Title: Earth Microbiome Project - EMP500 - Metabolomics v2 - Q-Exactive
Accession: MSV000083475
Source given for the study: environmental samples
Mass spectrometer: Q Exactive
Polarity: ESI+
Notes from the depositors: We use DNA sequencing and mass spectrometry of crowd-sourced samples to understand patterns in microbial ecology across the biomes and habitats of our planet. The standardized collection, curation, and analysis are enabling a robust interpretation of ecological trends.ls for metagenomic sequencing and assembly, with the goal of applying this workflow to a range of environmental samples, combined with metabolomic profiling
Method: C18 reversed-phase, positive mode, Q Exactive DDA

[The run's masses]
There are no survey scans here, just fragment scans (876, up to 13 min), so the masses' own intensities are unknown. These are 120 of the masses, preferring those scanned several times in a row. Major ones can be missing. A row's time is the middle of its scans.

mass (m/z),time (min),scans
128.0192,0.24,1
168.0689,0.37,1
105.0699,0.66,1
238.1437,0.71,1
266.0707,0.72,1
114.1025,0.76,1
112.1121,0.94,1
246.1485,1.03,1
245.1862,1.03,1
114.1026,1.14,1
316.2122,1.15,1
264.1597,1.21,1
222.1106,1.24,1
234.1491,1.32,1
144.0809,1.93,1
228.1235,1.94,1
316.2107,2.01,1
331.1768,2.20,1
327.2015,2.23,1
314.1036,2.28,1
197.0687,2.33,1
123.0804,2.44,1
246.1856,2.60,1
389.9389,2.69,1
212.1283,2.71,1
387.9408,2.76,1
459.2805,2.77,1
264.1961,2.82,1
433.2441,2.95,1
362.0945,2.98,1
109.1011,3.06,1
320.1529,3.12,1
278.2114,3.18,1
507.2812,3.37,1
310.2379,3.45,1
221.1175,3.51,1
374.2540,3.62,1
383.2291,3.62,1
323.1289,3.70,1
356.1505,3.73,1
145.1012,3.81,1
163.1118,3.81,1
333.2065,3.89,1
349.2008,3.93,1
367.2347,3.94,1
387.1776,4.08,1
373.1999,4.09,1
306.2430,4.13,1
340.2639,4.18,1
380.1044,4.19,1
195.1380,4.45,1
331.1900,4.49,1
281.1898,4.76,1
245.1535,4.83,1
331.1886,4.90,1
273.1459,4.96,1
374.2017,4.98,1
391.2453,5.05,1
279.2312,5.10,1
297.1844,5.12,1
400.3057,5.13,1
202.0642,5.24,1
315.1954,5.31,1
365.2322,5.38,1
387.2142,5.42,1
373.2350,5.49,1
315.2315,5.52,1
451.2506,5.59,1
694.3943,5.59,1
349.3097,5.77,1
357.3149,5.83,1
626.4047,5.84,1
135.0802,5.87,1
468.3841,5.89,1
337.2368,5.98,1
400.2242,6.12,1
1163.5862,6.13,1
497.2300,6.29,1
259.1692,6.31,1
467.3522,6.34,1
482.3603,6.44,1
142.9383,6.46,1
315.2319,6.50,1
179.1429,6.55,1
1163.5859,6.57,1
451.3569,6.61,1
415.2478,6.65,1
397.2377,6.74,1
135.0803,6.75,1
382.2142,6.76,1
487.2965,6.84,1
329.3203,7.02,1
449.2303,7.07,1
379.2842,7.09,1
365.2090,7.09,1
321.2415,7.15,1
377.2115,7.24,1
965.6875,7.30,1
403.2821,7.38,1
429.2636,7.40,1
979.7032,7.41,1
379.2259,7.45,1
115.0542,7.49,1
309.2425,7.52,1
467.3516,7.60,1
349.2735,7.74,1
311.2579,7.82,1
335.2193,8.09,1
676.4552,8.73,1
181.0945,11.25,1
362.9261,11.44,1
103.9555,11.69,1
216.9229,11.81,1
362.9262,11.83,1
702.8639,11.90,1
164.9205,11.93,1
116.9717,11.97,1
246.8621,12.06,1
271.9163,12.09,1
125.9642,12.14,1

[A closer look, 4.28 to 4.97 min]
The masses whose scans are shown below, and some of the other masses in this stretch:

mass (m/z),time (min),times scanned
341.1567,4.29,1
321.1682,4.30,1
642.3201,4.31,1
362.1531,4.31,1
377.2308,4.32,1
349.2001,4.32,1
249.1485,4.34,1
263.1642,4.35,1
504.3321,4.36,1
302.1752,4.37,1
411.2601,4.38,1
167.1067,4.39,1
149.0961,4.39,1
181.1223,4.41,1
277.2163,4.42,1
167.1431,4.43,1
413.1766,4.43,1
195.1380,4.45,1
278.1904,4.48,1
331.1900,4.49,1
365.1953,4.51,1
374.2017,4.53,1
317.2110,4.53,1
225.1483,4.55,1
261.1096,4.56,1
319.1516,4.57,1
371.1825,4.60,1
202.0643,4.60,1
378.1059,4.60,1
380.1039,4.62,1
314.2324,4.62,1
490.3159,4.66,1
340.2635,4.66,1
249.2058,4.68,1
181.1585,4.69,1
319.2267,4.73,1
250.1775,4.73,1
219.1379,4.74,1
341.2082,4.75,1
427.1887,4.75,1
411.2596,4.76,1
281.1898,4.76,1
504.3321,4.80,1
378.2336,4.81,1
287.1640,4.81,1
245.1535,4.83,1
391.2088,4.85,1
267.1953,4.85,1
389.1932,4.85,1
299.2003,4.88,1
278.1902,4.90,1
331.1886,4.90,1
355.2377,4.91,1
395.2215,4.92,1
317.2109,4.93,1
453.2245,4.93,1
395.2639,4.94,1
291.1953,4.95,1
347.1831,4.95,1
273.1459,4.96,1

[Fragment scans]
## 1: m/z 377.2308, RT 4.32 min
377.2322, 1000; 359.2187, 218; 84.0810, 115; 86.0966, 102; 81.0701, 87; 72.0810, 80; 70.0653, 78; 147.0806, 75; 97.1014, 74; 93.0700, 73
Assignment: Low-mass fragments fit 97.1014 C7H13+, 93.0700 C7H9+, 86.0966 C5H12N+, 84.0810 C5H10N+, 81.0701 C6H9+, 72.0810 C4H10N+, 70.0653 C4H8N+.

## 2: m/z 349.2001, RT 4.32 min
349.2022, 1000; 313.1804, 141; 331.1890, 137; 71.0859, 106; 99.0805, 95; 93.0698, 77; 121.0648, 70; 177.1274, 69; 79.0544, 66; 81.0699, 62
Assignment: The ion is best explained as C20H29O5+.
Assigned peaks: m/z 71.0859 C5H11+ | m/z 79.0544 C6H7+ | m/z 81.0699 C6H9+ | m/z 93.0698 C7H9+ | m/z 99.0805 C6H11O+ | m/z 121.0648 C8H9O+ | m/z 177.1274 C12H17O+ | m/z 313.1804 C20H25O3+ loss of 2 H2O | m/z 349.2022 C20H29O5+ precursor

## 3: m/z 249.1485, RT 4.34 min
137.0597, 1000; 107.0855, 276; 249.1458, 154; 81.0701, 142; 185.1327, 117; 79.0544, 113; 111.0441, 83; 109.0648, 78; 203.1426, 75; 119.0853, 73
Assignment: Ion C15H21O3+, likely [M+H]+ of C15H20O3; structure open.
Assigned peaks: m/z 79.0544 C6H7+ | m/z 81.0701 C6H9+ | m/z 107.0855 C8H11+ | m/z 109.0648 C7H9O+ | m/z 111.0441 C6H7O2+ | m/z 119.0853 C9H11+ | m/z 137.0597 C8H9O2+ | m/z 185.1327 C14H17+ loss of CH2O2 + H2O | m/z 203.1426 C14H19O+ loss of CH2O2 | m/z 249.1458 C15H21O3+ precursor

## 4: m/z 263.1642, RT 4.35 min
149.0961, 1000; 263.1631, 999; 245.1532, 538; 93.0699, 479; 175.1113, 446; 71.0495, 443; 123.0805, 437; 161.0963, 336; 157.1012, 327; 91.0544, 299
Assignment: Level 3: related to the [M+H-H2O]+ ion of artemisinin, CC1CCC2C(C)C(=O)OC3OC4(C)CCC1C32OO4, with +CH2 -O (-1.9793 Da). That gives C16H23O3+. The formula is firmer than the structure.
Assigned peaks: m/z 71.0495 C4H7O+ | m/z 91.0544 C7H7+ | m/z 93.0699 C7H9+ | m/z 123.0805 C8H11O+ | m/z 149.0961 C10H13O+ | m/z 157.1012 C12H13+ | m/z 161.0963 C11H13O+ | m/z 175.1113 C12H15O+ loss of C4H8O2 | m/z 245.1532 C16H21O2+ loss of H2O | m/z 263.1631 C16H23O3+ precursor

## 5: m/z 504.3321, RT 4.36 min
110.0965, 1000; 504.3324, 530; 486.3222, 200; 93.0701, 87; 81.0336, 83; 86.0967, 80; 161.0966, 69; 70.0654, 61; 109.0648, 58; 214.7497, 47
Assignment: Tentative composition C29H46NO6+. This scan alone may not settle the call.
Assigned peaks: m/z 70.0654 C4H8N+ | m/z 81.0336 C5H5O+ | m/z 86.0967 C5H12N+ | m/z 93.0701 C7H9+ | m/z 109.0648 C7H9O+ | m/z 110.0965 C7H12N+ | m/z 161.0966 C11H13O+ | m/z 486.3222 C29H44NO5+ loss of H2O | m/z 504.3324 C29H46NO6+ precursor

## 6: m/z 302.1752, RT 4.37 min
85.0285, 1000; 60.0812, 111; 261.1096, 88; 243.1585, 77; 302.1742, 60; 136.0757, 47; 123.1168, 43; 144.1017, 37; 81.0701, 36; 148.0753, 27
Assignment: Tentative composition C18H24NO3+.
Assigned peaks: m/z 60.0812 C3H10N+ | m/z 85.0285 C4H5O2+ | m/z 123.1168 C9H15+ | m/z 136.0757 C8H10NO+ | m/z 302.1742 C18H24NO3+ precursor

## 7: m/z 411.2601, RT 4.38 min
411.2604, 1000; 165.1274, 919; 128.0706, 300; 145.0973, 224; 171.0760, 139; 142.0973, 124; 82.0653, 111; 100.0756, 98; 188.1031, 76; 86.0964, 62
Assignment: Ion C20H35N4O5+, likely [M+H]+ of C20H34N4O5; structure open.
Assigned peaks: m/z 82.0653 C5H8N+ | m/z 86.0964 C5H12N+ | m/z 100.0756 C5H10NO+ | m/z 128.0706 C6H10NO2+ | m/z 142.0973 C6H12N3O+ | m/z 145.0973 C6H13N2O2+ | m/z 165.1274 C11H17O+ | m/z 171.0760 C7H11N2O3+ | m/z 188.1031 C7H14N3O3+ | m/z 411.2604 C20H35N4O5+ precursor

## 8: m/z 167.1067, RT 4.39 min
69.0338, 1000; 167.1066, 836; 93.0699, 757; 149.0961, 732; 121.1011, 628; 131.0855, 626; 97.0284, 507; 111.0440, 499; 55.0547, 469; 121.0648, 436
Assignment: The ion is C10H15O2+.
Assigned peaks: m/z 55.0547 C4H7+ | m/z 69.0338 C4H5O+ loss of C6H10O | m/z 93.0699 C7H9+ loss of C3H6O2 | m/z 97.0284 C5H5O2+ loss of C5H10 | m/z 111.0440 C6H7O2+ loss of C4H8 | m/z 121.0648 C8H9O+ loss of C2H6O | m/z 121.1011 C9H13+ loss of CH2O2 | m/z 131.0855 C10H11+ loss of 2 H2O | m/z 149.0961 C10H13O+ loss of H2O | m/z 167.1066 C10H15O2+ precursor

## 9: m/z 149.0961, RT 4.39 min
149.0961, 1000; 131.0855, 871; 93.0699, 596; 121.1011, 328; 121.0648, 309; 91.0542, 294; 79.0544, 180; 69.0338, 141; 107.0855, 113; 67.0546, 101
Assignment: The ion is C10H13O+.
Assigned peaks: m/z 67.0546 C5H7+ loss of C5H6O | m/z 69.0338 C4H5O+ loss of C6H8 | m/z 79.0544 C6H7+ loss of C4H6O | m/z 91.0542 C7H7+ loss of C3H6O | m/z 93.0699 C7H9+ loss of C3H4O | m/z 107.0855 C8H11+ loss of C2H2O | m/z 121.0648 C8H9O+ loss of C2H4 | m/z 121.1011 C9H13+ loss of CO | m/z 131.0855 C10H11+ loss of H2O | m/z 149.0961 C10H13O+ precursor

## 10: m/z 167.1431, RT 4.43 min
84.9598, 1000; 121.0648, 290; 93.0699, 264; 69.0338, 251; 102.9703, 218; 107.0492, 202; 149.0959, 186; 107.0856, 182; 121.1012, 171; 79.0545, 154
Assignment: Ion C11H19O+, likely [M+H]+ of C11H18O; structure open. Much of the strong signal is not assigned to this ion.

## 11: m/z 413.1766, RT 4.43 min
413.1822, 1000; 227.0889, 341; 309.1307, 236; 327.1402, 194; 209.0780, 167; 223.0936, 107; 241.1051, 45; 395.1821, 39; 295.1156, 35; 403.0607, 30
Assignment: Unassigned.

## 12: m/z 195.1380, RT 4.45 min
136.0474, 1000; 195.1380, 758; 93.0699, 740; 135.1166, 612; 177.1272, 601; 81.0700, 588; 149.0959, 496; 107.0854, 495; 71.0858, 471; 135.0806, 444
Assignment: The ion is C12H19O2+.
Assigned peaks: m/z 71.0858 C5H11+ | m/z 81.0700 C6H9+ | m/z 93.0699 C7H9+ | m/z 107.0854 C8H11+ loss of C4H8O2 | m/z 135.0806 C9H11O+ loss of C3H8O | m/z 135.1166 C10H15+ loss of C2H4O2 | m/z 149.0959 C10H13O+ loss of C2H6O | m/z 177.1272 C12H17O+ loss of H2O | m/z 195.1380 C12H19O2+ precursor

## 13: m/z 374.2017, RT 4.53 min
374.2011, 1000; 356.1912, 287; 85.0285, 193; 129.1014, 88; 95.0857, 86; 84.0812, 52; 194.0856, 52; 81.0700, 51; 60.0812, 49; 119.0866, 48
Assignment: Neutral losses: H2O to 356.1912. Low-mass fragments fit 95.0857 C7H11+, 85.0285 C4H5O2+, 84.0812 C5H10N+, 81.0700 C6H9+, 60.0812 C3H10N+.

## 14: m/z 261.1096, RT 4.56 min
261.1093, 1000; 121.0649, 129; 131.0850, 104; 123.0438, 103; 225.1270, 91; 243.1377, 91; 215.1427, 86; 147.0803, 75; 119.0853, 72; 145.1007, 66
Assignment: Low-mass fragments fit 145.1007 C11H13+, 131.0850 C10H11+, 123.0438 C7H7O2+, 121.0649 C8H9O+, 119.0853 C9H11+.

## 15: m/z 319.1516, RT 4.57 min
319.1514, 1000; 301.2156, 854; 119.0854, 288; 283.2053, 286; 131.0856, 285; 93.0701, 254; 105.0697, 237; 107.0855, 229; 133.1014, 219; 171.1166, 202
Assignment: Tentative composition C16H24NaO5+. Another ion of the same compound would help confirm this.
Assigned peaks: m/z 93.0701 C7H9+ | m/z 105.0697 C8H9+ | m/z 107.0855 C8H11+ | m/z 119.0854 C9H11+ | m/z 131.0856 C10H11+ | m/z 133.1014 C10H13+ | m/z 171.1166 C13H15+ | m/z 319.1514 C16H24NaO5+ precursor

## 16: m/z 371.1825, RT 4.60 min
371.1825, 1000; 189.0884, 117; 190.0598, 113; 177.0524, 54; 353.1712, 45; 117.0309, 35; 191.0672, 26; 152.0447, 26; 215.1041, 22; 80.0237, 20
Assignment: Tentative composition C20H28NaO5+.
Assigned peaks: m/z 117.0309 C6H6NaO+ | m/z 177.0524 C8H10NaO3+ | m/z 189.0884 C10H14NaO2+ | m/z 190.0598 C9H11NaO3+• | m/z 191.0672 C9H12NaO3+ | m/z 215.1041 C12H16NaO2+ | m/z 353.1712 C20H26NaO4+ loss of H2O | m/z 371.1825 C20H28NaO5+ precursor

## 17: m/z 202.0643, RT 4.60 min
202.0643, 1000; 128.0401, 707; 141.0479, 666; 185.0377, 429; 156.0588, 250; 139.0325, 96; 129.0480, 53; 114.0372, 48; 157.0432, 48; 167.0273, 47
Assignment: Tentatively Ovothiol A, Cn1cnc(S)c1CC(N)C(=O)O (C7H11N3O2S, [M+H]+). Likely class: Carboxylic acids and derivatives.
Assigned peaks: m/z 114.0372 C5H8NS+ loss of C2H4N2O2 | m/z 129.0480 C5H9N2S+ loss of C2H3NO2 | m/z 139.0325 C6H7N2S+ loss of CH5NO2 | m/z 141.0479 C6H9N2S+ loss of CH3NO2 | m/z 156.0588 C6H10N3S+ loss of CH2O2 | m/z 157.0432 C6H9N2OS+ loss of CH3NO | m/z 167.0273 C7H7N2OS+ loss of H2O + NH3 | m/z 185.0377 C7H9N2O2S+ loss of NH3 | m/z 202.0643 C7H12N3O2S+ precursor
Possible structures for C7H11N3O2S [M+H]+ (probability): Ovothiol A, Cn1cnc(S)c1CC(N)C(=O)O 0.54 | Cn1cnc(CC(N)C(=O)O)c1S 0.09 | Cn1c(CC(N)C(=O)O)c[nH]c1=S 0.05 | something else 0.32

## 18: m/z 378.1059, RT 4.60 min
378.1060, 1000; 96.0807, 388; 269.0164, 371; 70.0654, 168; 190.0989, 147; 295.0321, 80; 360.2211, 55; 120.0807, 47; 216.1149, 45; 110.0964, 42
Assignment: Formula candidates: C13H21N3O8P+ 0.62; C19H25BrNO2+ 0.31. The first would be C13H20N3O8P as [M+H]+. If C13H21N3O8P+: assigned ions: 295.0321 C8H12N2O8P+, 269.0164 C6H10N2O8P+, 120.0807 C8H10N+, 110.0964 C7H12N+, 96.0807 C6H10N+, 70.0654 C4H8N+.

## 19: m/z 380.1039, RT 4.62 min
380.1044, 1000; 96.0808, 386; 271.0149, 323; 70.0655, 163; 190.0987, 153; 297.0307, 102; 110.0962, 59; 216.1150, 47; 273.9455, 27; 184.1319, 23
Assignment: Low-mass fragments fit 110.0962 C7H12N+, 96.0808 C6H10N+, 70.0655 C4H8N+. Formula candidates: C21H19NO4P+ 0.13.

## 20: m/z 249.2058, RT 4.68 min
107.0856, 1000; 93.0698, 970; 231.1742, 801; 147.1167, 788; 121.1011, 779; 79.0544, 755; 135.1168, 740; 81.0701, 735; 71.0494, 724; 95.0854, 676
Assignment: Tentative composition C13H29O4+. This spectrum alone may not be enough to confirm it.
Assigned peaks: m/z 71.0494 C4H7O+ | m/z 79.0544 C6H7+ | m/z 81.0701 C6H9+ | m/z 93.0698 C7H9+ | m/z 95.0854 C7H11+ | m/z 107.0856 C8H11+ | m/z 121.1011 C9H13+ | m/z 135.1168 C10H15+ | m/z 147.1167 C11H15+

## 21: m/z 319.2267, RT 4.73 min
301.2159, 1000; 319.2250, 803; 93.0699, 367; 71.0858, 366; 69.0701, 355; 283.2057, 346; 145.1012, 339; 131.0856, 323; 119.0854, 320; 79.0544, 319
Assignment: The ion is C20H31O3+.
Assigned peaks: m/z 69.0701 C5H9+ | m/z 71.0858 C5H11+ | m/z 79.0544 C6H7+ | m/z 93.0699 C7H9+ | m/z 119.0854 C9H11+ | m/z 131.0856 C10H11+ | m/z 145.1012 C11H13+ | m/z 283.2057 C20H27O+ loss of 2 H2O | m/z 301.2159 C20H29O2+ loss of H2O | m/z 319.2250 C20H31O3+ precursor

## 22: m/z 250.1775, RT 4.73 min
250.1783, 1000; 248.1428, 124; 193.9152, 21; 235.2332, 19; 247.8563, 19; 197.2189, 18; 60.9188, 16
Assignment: The ion is C13H25NNaO2+. Another ion of the same compound would help confirm this.

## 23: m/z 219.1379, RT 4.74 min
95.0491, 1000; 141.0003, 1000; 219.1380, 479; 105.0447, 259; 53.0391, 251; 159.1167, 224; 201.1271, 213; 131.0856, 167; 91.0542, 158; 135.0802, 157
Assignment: Ion C14H19O2+, likely [M+H-H2O]+ of C14H20O3; structure open. This scan alone may not settle the call.
Assigned peaks: m/z 53.0391 C4H5+ | m/z 91.0542 C7H7+ | m/z 95.0491 C6H7O+ | m/z 131.0856 C10H11+ loss of C4H8O2 | m/z 135.0802 C9H11O+ loss of C5H8O | m/z 159.1167 C12H15+ loss of C2H4O2 | m/z 201.1271 C14H17O+ loss of H2O | m/z 219.1380 C14H19O2+ precursor

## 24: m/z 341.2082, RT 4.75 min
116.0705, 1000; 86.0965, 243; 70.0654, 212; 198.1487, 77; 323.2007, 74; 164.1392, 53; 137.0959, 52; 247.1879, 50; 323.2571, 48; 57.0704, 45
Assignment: Ion C17H29N2O5+, likely [M+H]+ of C17H28N2O5; structure open. Likely class: Carboxylic acids and derivatives.
Assigned peaks: m/z 57.0704 C4H9+ | m/z 70.0654 C4H8N+ | m/z 86.0965 C5H12N+ | m/z 116.0705 C5H10NO2+ | m/z 137.0959 C9H13O+ | m/z 198.1487 C11H20NO2+
Possible structures for C17H28N2O5 [M+H]+ (probability): CCC(C)C(=O)C(=O)NC(C(=O)N1CCCC1C(=O)O)C(C)CC (in silico) 0.08 | CCC(C)C(NC(=O)C(=O)CC(C)C)C(=O)N1CCCC1C(=O)O (in silico) 0.03 | something else 0.89

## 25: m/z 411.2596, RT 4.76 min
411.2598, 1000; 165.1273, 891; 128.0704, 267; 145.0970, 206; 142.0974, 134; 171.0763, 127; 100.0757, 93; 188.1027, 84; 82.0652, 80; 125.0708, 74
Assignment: Ion C20H35N4O5+, likely [M+H]+ of C20H34N4O5; structure open.
Assigned peaks: m/z 82.0652 C5H8N+ | m/z 100.0757 C5H10NO+ | m/z 125.0708 C6H9N2O+ | m/z 128.0704 C6H10NO2+ | m/z 142.0974 C6H12N3O+ | m/z 145.0970 C6H13N2O2+ | m/z 165.1273 C11H17O+ | m/z 171.0763 C7H11N2O3+ | m/z 188.1027 C7H14N3O3+ | m/z 411.2598 C20H35N4O5+ precursor

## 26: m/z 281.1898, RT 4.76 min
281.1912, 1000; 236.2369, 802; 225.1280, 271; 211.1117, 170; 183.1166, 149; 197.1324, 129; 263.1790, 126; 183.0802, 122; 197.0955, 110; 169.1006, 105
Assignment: Tentative composition C20H25O+.
Assigned peaks: m/z 169.1006 C13H13+ | m/z 183.0802 C13H11O+ loss of C7H14 | m/z 183.1166 C14H15+ loss of C6H10O | m/z 197.0955 C14H13O+ loss of C6H12 | m/z 197.1324 C15H17+ loss of C5H8O | m/z 211.1117 C15H15O+ loss of C5H10 | m/z 225.1280 C16H17O+ loss of C4H8 | m/z 263.1790 C20H23+ loss of H2O | m/z 281.1912 C20H25O+ precursor

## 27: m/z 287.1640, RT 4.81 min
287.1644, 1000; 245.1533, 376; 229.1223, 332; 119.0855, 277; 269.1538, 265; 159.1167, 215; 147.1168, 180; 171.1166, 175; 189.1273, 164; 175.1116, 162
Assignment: The ion is C18H23O3+.
Assigned peaks: m/z 119.0855 C9H11+ | m/z 147.1168 C11H15+ | m/z 159.1167 C12H15+ | m/z 171.1166 C13H15+ | m/z 175.1116 C12H15O+ | m/z 189.1273 C13H17O+ loss of C5H6O2 | m/z 229.1223 C15H17O2+ loss of C3H6O | m/z 245.1533 C16H21O2+ loss of C2H2O | m/z 269.1538 C18H21O2+ loss of H2O | m/z 287.1644 C18H23O3+ precursor

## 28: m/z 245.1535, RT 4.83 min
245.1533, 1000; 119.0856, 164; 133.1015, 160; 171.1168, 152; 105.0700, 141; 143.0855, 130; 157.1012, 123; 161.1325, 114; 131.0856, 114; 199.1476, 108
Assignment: The ion is C16H21O2+.
Assigned peaks: m/z 105.0700 C8H9+ | m/z 119.0856 C9H11+ | m/z 131.0856 C10H11+ | m/z 133.1015 C10H13+ | m/z 143.0855 C11H11+ | m/z 157.1012 C12H13+ loss of C4H8O2 | m/z 161.1325 C12H17+ loss of C4H4O2 | m/z 171.1168 C13H15+ loss of C3H6O2 | m/z 199.1476 C15H19+ loss of CH2O2 | m/z 245.1533 C16H21O2+ precursor

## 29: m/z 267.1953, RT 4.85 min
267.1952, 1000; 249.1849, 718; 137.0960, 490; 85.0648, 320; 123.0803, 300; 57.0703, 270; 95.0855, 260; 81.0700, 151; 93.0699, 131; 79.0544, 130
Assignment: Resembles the [M+H-2H2O]+ spectrum of FA 18:2;O3 (m/z 293.2111); the precursor differs by -C2H2. That gives C16H27O3+. The link is tentative.
Assigned peaks: m/z 57.0703 C4H9+ | m/z 79.0544 C6H7+ | m/z 81.0700 C6H9+ | m/z 93.0699 C7H9+ | m/z 95.0855 C7H11+ | m/z 123.0803 C8H11O+ | m/z 137.0960 C9H13O+ | m/z 249.1849 C16H25O2+ loss of H2O | m/z 267.1952 C16H27O3+ precursor

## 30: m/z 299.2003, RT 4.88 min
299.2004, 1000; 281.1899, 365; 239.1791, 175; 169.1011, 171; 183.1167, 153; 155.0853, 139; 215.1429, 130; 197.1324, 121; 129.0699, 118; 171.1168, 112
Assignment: The ion is C20H27O2+.
Assigned peaks: m/z 129.0699 C10H9+ | m/z 155.0853 C12H11+ | m/z 169.1011 C13H13+ | m/z 171.1168 C13H15+ | m/z 183.1167 C14H15+ | m/z 197.1324 C15H17+ | m/z 215.1429 C15H19O+ loss of C5H8O | m/z 239.1791 C18H23+ loss of C2H4O2 | m/z 281.1899 C20H25O+ loss of H2O | m/z 299.2004 C20H27O2+ precursor

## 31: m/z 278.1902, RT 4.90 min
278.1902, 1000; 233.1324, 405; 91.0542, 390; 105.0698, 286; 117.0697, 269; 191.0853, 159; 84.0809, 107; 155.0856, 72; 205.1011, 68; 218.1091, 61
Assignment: [M+H]+, C20H23N, CN(C)CCC=C1c2ccccc2CCc2ccccc21, Amitriptyline [level 2]. Class: Benzenoids > Dibenzocycloheptenes.
Assigned peaks: m/z 84.0809 C5H10N+ | m/z 91.0542 C7H7+ benzyl/tropylium | m/z 105.0698 C8H9+ | m/z 117.0697 C9H9+ | m/z 155.0856 C12H11+ | m/z 191.0853 C15H11+ loss of C5H13N | m/z 205.1011 C16H13+ loss of C4H11N | m/z 218.1091 C17H14+• | m/z 233.1324 C18H17+ loss of C2H7N | m/z 278.1902 C20H24N+ precursor

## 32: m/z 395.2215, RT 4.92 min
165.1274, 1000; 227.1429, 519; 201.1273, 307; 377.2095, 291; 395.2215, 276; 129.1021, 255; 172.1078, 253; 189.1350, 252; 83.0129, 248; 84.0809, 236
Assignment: Low-mass fragments fit 172.1078 C7H14N3O2+, 165.1274 C11H17O+, 129.1021 C6H13N2O+, 84.0809 C5H10N+, 83.0129 C4H3O2+. Formula candidates: C20H32ClN4O2+ 0.09.

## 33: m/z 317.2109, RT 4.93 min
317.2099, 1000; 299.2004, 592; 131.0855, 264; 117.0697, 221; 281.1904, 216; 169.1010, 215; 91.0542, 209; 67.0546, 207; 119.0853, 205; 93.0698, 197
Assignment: The ion is C20H29O3+.
Assigned peaks: m/z 67.0546 C5H7+ | m/z 91.0542 C7H7+ | m/z 93.0698 C7H9+ | m/z 117.0697 C9H9+ | m/z 119.0853 C9H11+ | m/z 131.0855 C10H11+ | m/z 169.1010 C13H13+ | m/z 281.1904 C20H25O+ loss of 2 H2O | m/z 299.2004 C20H27O2+ loss of H2O | m/z 317.2099 C20H29O3+ precursor
Possible structures (probability): Prostaglandin E2, CCCCCC(O)C=CC1C(O)CC(=O)C1CC=CCCCC(=O)O as [M+H-2H2O]+ 0.26 | CCCCC=CC=CC1C(=O)CC(O)C1CC=CCCCC(=O)O as [M+H-H2O]+ 0.14 | Prostaglandin J2, CCCCCC(O)C=CC1C(=O)C=CC1CC=CCCCC(=O)O as [M+H-H2O]+ 0.12 | CCCCCC(O)C=CC1C(=O)CC2OC(=O)CCCC=CCC21 as [M+H-H2O]+ 0.09 | something else 0.39

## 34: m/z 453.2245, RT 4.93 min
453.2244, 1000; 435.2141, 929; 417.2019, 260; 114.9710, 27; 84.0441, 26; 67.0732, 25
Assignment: The ion is C25H34NaO6+. Another ion of the same compound would help confirm this.
Assigned peaks: m/z 435.2141 C25H32NaO5+ loss of H2O | m/z 453.2244 C25H34NaO6+ precursor

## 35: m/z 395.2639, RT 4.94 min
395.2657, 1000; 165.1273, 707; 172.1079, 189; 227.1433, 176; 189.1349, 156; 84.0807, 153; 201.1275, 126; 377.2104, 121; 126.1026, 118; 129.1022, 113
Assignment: Low-mass fragments fit 172.1079 C7H14N3O2+, 165.1273 C11H17O+, 129.1022 C6H13N2O+, 126.1026 C6H12N3+, 84.0807 C5H10N+. Formula candidates: C20H35N4O4+ 0.46.

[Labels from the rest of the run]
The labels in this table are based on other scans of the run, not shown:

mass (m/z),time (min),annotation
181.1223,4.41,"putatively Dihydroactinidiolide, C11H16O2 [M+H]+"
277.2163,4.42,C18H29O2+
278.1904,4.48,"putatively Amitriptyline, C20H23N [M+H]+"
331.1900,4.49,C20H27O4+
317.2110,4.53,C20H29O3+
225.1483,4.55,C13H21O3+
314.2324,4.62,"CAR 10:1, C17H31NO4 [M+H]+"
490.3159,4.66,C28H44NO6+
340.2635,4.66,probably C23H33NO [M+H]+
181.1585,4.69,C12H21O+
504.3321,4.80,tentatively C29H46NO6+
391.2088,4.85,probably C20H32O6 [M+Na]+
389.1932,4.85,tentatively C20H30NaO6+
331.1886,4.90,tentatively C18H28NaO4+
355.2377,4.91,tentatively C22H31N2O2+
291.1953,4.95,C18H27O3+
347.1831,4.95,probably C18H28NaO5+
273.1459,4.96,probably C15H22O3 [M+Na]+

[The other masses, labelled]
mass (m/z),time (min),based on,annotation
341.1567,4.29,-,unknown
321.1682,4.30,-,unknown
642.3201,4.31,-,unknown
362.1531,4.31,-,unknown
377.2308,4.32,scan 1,unknown
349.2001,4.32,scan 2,C20H29O5+
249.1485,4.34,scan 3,probably C15H20O3 [M+H]+
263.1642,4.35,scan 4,C16H23O3+
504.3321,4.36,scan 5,tentatively C29H46NO6+
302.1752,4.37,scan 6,tentatively C18H24NO3+
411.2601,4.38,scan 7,probably C20H34N4O5 [M+H]+
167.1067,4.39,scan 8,C10H15O2+
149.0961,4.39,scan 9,C10H13O+
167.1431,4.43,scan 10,probably C11H18O [M+H]+ (the spectrum may be mixed)
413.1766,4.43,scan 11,unknown
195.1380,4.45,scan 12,C12H19O2+
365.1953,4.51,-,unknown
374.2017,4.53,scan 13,unknown
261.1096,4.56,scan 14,unknown
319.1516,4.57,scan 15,tentatively C16H24NaO5+
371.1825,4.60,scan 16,tentatively C20H28NaO5+
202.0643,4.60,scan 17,"tentatively Ovothiol A, C7H11N3O2S [M+H]+"
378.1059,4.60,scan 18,unknown
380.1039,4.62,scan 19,unknown
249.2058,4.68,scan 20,tentatively C13H29O4+
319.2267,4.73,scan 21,C20H31O3+
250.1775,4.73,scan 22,probably C13H25NNaO2+
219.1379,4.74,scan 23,probably C14H20O3 [M+H-H2O]+
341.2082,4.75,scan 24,probably C17H28N2O5 [M+H]+
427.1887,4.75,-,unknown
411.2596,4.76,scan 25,probably C20H34N4O5 [M+H]+
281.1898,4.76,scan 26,tentatively C20H25O+
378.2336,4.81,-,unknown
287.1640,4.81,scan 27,C18H23O3+
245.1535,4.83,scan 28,C16H21O2+
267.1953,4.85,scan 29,C16H27O3+
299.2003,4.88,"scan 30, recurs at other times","C20H27O2+ (perhaps background, or a peak's tail)"
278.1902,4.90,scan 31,"putatively Amitriptyline, C20H23N [M+H]+"
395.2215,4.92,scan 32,unknown
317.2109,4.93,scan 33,C20H29O3+
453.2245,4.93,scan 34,probably C25H34NaO6+
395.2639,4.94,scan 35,unknown